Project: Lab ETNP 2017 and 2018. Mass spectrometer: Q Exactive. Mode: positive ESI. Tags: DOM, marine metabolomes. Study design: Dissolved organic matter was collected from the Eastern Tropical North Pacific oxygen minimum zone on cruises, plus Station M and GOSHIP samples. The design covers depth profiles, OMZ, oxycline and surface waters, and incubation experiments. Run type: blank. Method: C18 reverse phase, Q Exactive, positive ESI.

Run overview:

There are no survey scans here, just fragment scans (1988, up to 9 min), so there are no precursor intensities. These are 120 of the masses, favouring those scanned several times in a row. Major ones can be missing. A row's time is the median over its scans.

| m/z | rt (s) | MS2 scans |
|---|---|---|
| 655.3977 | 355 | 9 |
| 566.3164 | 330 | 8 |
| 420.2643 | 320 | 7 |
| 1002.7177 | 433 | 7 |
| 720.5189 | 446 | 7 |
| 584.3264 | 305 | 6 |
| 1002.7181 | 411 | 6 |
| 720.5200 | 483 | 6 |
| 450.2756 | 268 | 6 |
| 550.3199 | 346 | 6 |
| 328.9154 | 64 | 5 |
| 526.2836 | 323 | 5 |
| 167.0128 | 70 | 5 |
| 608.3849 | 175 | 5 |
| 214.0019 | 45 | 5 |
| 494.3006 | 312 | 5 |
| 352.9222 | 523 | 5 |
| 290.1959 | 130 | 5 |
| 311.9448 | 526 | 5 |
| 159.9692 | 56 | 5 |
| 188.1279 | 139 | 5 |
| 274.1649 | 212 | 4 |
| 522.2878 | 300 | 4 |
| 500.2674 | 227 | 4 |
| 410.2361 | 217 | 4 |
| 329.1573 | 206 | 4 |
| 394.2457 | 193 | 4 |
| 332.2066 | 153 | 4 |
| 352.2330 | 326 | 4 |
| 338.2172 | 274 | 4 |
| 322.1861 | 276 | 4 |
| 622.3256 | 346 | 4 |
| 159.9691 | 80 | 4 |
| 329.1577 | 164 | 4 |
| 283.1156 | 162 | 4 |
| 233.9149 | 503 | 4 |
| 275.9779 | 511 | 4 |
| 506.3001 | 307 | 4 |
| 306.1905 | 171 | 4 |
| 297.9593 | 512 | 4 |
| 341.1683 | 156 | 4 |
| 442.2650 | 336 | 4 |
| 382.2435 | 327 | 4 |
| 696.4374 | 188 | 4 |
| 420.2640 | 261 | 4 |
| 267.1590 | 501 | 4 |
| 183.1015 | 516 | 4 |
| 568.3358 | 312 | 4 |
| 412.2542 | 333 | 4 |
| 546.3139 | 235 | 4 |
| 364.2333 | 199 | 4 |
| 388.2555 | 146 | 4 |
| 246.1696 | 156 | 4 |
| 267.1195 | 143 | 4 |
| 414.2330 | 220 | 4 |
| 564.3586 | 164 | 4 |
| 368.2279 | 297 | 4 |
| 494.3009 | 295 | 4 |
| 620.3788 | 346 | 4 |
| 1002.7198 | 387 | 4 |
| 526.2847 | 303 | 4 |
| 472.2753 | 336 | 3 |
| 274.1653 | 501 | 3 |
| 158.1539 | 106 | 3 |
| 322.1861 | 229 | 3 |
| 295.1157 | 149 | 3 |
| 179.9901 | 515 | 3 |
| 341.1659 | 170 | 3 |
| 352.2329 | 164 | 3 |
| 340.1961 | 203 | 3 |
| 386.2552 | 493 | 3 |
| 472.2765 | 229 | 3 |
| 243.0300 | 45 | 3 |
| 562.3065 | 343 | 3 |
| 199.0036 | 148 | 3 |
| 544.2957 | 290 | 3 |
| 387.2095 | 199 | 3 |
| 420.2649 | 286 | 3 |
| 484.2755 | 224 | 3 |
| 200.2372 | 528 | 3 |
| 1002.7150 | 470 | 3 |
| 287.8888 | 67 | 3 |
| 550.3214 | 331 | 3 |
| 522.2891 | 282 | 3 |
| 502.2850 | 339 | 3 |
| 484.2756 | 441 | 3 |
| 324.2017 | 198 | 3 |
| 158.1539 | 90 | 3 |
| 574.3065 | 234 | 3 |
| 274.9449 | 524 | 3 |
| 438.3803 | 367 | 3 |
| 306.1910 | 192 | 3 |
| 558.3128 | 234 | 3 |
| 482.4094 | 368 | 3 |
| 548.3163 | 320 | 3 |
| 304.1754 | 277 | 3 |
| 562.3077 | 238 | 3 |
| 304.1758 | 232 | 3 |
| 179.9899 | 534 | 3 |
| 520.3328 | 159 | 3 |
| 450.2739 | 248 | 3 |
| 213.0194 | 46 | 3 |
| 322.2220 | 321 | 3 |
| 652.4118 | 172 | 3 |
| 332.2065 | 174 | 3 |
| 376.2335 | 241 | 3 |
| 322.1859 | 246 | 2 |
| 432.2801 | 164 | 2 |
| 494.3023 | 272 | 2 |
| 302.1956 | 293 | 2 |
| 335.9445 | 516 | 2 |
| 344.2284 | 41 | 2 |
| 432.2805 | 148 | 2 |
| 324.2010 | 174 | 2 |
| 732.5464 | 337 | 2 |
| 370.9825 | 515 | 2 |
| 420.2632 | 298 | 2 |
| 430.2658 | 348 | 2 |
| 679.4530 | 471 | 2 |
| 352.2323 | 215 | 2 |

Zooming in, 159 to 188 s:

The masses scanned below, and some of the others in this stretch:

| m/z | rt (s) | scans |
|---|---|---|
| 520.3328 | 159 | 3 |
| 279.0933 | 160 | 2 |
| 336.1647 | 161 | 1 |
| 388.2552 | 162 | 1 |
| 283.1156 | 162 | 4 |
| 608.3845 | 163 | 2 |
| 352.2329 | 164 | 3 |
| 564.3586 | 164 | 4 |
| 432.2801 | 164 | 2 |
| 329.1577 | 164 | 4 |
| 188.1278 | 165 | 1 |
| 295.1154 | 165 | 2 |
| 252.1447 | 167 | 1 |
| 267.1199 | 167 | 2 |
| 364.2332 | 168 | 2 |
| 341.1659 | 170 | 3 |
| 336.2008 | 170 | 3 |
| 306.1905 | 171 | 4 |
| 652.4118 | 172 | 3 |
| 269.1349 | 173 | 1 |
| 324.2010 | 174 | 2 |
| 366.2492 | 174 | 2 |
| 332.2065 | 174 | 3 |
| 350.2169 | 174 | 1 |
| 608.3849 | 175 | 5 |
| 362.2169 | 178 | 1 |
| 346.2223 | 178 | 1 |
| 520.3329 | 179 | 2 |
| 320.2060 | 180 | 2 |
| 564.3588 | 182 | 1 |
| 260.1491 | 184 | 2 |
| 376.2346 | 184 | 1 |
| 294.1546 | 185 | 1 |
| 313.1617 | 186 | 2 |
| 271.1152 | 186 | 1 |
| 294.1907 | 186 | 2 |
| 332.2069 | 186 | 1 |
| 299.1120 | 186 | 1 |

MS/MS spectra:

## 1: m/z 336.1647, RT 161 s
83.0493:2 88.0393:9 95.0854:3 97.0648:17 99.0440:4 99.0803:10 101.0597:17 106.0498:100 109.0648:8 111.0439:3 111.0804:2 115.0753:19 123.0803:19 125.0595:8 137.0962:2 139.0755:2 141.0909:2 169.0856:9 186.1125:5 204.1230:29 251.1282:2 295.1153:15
Assigned ions: 204.1230 C9H18NO4+, 115.0753 C6H11O2+, 106.0498 C3H8NO3+, 101.0597 C5H9O2+, 99.0803 C6H11O+, 97.0648 C6H9O+. Best ion formula, uncertain: C14H26NO8+. (p = 0.59)

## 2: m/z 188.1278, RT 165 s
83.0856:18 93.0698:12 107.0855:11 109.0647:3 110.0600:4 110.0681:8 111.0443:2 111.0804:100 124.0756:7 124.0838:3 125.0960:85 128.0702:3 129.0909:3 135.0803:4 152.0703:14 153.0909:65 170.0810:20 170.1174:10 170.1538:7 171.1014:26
Fragments: 171.1014 C9H15O3+, 111.0804 C7H11O+, 93.0698 C7H9+, 83.0856 C6H11+. Composition C9H18NO3+; not identified further. (p = 1.00)

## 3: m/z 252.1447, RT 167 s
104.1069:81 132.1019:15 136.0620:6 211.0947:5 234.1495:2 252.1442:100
Peaks explained: 132.1019 C6H14NO2+, 104.1069 C5H14NO+. Likely formula C10H22NO6 ([M]+, ion C10H22NO6+). (p = 0.79).
Structure candidates for C10H22NO6 [M]+, most likely first: 20% C[N+](C)(C)CCOC(=O)C(O)C(O)C(O)CO (in silico); 80% not listed

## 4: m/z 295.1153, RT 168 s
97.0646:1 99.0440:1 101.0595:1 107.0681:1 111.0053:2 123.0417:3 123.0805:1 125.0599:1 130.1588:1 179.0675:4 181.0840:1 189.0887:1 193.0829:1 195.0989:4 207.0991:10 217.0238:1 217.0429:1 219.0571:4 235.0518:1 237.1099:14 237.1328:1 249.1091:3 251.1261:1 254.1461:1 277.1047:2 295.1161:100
Peaks explained: 237.1099 C11H18NaO4+, 207.0991 C10H16NaO3+. Likely formula C13H20O6 ([M+Na]+, ion C13H20NaO6+). (p = 0.93)

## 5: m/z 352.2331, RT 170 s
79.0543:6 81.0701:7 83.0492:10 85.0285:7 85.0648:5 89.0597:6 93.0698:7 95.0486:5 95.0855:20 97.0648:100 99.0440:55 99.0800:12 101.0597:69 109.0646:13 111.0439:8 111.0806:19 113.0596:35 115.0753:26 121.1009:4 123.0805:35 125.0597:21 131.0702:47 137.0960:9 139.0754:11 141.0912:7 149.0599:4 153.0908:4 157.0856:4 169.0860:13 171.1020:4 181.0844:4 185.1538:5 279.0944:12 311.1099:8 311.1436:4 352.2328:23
Assigned ions: 115.0753 C6H11O2+, 113.0596 C6H9O2+, 101.0597 C5H9O2+, 99.0440 C5H7O2+, 97.0648 C6H9O+, 95.0855 C7H11+. Likely formula C16H30O7 ([M+NH4]+, ion C16H34NO7+). (p = 0.92) Class: Organooxygen compounds.

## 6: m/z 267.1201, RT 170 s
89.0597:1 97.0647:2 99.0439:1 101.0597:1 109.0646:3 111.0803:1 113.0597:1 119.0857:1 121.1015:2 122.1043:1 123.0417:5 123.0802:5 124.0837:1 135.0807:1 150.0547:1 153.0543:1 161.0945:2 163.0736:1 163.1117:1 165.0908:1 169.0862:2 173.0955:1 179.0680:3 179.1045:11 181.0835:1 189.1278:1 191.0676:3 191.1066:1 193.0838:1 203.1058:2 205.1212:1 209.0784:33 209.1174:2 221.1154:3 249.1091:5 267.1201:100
Peaks explained: 249.1091 C12H18NaO4+, 209.0784 C9H14NaO4+, 179.1045 C9H16NaO2+, 123.0417 C5H8NaO2+. Likely formula C12H20O5 ([M+Na]+, ion C12H20NaO5+). (p = 0.86)

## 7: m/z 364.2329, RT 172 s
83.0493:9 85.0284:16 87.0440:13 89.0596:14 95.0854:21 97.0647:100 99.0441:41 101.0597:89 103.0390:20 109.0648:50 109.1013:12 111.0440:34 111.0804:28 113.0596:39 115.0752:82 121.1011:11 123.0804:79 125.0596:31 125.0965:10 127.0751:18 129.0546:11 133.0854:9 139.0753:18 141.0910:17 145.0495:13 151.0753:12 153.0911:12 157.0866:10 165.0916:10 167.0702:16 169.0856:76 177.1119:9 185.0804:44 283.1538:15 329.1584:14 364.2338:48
Fragments: 115.0752 C6H11O2+, 109.0648 C7H9O+, 101.0597 C5H9O2+, 97.0647 C6H9O+. Likely formula C17H30O7 ([M+NH4]+, ion C17H34NO7+). (p = 0.87)

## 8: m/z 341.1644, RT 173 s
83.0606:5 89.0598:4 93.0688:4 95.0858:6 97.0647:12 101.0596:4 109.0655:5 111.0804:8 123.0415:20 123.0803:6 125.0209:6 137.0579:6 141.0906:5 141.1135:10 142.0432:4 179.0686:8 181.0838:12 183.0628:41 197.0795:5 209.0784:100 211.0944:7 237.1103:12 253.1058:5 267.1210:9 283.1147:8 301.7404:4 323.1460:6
By mass alone: 141.1135 C6H13N4+, 111.0804 C7H11O+, 97.0647 C6H9O+, 95.0858 C7H11+.

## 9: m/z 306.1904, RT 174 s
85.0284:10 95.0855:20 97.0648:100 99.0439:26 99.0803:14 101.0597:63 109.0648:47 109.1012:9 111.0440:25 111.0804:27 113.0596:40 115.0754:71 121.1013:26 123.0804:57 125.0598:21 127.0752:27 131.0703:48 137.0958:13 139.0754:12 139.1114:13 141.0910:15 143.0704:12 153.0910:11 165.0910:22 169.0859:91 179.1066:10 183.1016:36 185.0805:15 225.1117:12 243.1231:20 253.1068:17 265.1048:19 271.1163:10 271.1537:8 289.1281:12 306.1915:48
Best ion formula, uncertain: C14H28NO6+. Another ion of the same compound would help confirm this. (p = 0.63)

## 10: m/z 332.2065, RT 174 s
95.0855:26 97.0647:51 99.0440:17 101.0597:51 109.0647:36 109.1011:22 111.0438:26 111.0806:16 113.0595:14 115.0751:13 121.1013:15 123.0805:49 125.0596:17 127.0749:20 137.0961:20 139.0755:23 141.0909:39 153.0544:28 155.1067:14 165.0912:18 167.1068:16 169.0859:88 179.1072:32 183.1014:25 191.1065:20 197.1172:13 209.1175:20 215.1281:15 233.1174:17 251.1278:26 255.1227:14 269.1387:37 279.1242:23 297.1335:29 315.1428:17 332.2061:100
Fragment formulas: 269.1387 C14H21O5+, 109.0647 C7H9O+, 101.0597 C5H9O2+, 97.0647 C6H9O+. Best ion formula, uncertain: C16H30NO6+. (p = 0.51)

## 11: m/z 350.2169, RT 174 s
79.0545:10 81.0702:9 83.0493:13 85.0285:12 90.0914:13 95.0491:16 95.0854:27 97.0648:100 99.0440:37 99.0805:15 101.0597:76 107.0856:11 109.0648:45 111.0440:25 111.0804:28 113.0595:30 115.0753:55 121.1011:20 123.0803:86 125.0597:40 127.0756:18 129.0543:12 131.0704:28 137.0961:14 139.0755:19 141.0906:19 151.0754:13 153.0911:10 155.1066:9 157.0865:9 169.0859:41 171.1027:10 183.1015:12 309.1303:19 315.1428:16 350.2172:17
Fragment formulas: 115.0753 C6H11O2+, 113.0595 C6H9O2+, 109.0648 C7H9O+, 101.0597 C5H9O2+, 99.0440 C5H7O2+, 97.0648 C6H9O+. Likely formula C16H28O7 ([M+NH4]+, ion C16H32NO7+). (p = 0.94)

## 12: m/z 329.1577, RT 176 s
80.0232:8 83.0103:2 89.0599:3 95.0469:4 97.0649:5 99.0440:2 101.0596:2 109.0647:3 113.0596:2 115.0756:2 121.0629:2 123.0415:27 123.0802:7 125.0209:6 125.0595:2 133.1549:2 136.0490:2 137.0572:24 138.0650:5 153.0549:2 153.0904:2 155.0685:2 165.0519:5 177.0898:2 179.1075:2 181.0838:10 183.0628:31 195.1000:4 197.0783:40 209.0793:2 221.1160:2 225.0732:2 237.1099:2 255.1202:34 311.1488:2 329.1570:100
Assigned ions: 255.1202 C11H20NaO5+, 197.0783 C8H14NaO4+, 183.0628 C7H12NaO4+. Likely formula C14H26O7 ([M+Na]+, ion C14H26NaO7+). (p = 0.81)

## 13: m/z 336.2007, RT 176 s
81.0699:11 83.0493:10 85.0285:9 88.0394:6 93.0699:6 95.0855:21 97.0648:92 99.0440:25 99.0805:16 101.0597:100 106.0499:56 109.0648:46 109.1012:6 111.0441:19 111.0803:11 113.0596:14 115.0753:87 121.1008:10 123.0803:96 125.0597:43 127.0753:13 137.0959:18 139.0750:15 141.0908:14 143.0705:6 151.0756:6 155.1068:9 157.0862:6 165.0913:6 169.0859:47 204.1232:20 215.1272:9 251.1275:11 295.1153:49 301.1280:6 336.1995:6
Assigned product ions: 115.0753 C6H11O2+, 109.0648 C7H9O+, 101.0597 C5H9O2+, 99.0440 C5H7O2+, 97.0648 C6H9O+, 95.0855 C7H11+. Composition C15H30NO7+; not identified further. (p = 0.98)

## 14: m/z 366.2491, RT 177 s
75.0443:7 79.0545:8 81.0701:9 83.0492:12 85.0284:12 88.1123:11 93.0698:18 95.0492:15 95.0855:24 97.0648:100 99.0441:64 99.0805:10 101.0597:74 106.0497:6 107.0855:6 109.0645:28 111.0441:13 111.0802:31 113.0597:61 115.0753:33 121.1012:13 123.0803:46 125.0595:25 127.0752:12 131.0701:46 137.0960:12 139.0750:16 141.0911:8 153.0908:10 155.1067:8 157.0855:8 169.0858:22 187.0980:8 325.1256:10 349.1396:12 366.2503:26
Assigned product ions: 113.0597 C6H9O2+, 101.0597 C5H9O2+, 99.0441 C5H7O2+, 97.0648 C6H9O+. Likely formula C17H32O7 ([M+NH4]+, ion C17H36NO7+). (p = 0.87)

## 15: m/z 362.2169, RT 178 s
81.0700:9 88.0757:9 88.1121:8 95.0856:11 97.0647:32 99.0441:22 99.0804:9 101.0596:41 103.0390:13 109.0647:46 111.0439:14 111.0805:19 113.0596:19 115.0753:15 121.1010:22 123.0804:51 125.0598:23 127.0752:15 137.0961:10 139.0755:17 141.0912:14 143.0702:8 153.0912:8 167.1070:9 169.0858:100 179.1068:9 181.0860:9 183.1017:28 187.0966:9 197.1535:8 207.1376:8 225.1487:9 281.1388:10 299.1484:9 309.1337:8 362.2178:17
Fragment formulas: 183.1017 C10H15O3+, 109.0647 C7H9O+, 101.0596 C5H9O2+, 97.0647 C6H9O+. Likely formula C17H28O7 ([M+NH4]+, ion C17H32NO7+). (p = 0.77)

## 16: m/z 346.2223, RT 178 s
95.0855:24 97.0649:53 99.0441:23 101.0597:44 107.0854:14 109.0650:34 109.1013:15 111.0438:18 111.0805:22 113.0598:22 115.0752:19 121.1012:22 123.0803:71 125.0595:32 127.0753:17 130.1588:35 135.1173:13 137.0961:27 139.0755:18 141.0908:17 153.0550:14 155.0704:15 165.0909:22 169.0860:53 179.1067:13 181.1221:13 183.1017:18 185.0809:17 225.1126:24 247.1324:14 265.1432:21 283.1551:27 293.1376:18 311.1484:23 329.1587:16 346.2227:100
Best ion formula, uncertain: C17H32NO6+. This spectrum alone may not be enough to confirm it. (p = 0.66)

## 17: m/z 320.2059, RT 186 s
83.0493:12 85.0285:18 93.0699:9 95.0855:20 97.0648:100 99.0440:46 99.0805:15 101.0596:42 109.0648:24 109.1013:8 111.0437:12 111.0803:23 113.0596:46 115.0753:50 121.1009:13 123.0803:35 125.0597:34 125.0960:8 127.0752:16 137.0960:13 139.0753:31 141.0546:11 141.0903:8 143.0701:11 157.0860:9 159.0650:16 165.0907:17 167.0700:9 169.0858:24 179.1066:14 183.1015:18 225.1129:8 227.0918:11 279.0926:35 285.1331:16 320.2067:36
Assigned product ions: 115.0753 C6H11O2+, 113.0596 C6H9O2+, 99.0440 C5H7O2+, 97.0648 C6H9O+. Likely formula C15H26O6 ([M+NH4]+, ion C15H30NO6+). (p = 0.77)

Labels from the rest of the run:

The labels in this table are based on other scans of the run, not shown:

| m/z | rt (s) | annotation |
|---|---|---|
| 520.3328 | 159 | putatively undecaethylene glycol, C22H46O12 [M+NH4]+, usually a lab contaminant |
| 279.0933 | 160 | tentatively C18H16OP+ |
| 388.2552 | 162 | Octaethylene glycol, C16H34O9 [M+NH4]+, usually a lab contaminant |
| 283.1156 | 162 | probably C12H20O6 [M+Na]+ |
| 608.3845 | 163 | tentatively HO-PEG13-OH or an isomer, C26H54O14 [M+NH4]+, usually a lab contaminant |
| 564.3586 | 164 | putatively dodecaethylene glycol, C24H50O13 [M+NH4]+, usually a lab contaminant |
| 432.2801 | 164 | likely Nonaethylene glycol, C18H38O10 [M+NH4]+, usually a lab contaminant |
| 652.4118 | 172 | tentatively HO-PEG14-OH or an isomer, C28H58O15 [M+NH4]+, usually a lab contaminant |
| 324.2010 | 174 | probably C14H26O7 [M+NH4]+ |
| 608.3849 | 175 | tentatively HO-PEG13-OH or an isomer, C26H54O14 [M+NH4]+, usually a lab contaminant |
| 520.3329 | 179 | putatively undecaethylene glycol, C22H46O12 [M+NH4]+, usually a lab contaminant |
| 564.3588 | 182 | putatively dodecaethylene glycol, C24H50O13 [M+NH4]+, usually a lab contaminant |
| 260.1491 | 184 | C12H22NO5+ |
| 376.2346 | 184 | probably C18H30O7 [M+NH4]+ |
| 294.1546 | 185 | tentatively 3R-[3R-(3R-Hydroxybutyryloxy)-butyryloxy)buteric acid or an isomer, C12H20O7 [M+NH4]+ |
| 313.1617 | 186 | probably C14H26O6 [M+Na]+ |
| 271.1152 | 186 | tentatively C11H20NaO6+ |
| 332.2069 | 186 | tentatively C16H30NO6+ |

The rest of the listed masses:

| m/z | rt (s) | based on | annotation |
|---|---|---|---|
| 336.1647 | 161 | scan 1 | tentatively C14H26NO8+ |
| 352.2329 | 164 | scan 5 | probably C16H30O7 [M+NH4]+ |
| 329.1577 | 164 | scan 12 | probably C14H26O7 [M+Na]+ |
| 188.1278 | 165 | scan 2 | C9H18NO3+ |
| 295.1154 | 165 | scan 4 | probably C13H20O6 [M+Na]+ |
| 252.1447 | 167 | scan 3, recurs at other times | probably C10H22NO6 [M]+ (perhaps background, or a peak's tail) |
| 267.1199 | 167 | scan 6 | probably C12H20O5 [M+Na]+ |
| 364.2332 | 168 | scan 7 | probably C17H30O7 [M+NH4]+ |
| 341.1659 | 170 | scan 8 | unassigned |
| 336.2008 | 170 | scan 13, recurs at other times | C15H30NO7+ (perhaps background, or a peak's tail) |
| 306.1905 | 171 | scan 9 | tentatively C14H28NO6+ |
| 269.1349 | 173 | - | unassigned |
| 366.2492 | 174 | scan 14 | probably C17H32O7 [M+NH4]+ |
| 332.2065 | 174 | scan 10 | tentatively C16H30NO6+ |
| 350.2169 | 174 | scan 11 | probably C16H28O7 [M+NH4]+ |
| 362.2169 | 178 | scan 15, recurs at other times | probably C17H28O7 [M+NH4]+ (perhaps background, or a peak's tail) |
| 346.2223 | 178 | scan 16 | tentatively C17H32NO6+ |
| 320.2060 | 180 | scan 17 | probably C15H26O6 [M+NH4]+ |
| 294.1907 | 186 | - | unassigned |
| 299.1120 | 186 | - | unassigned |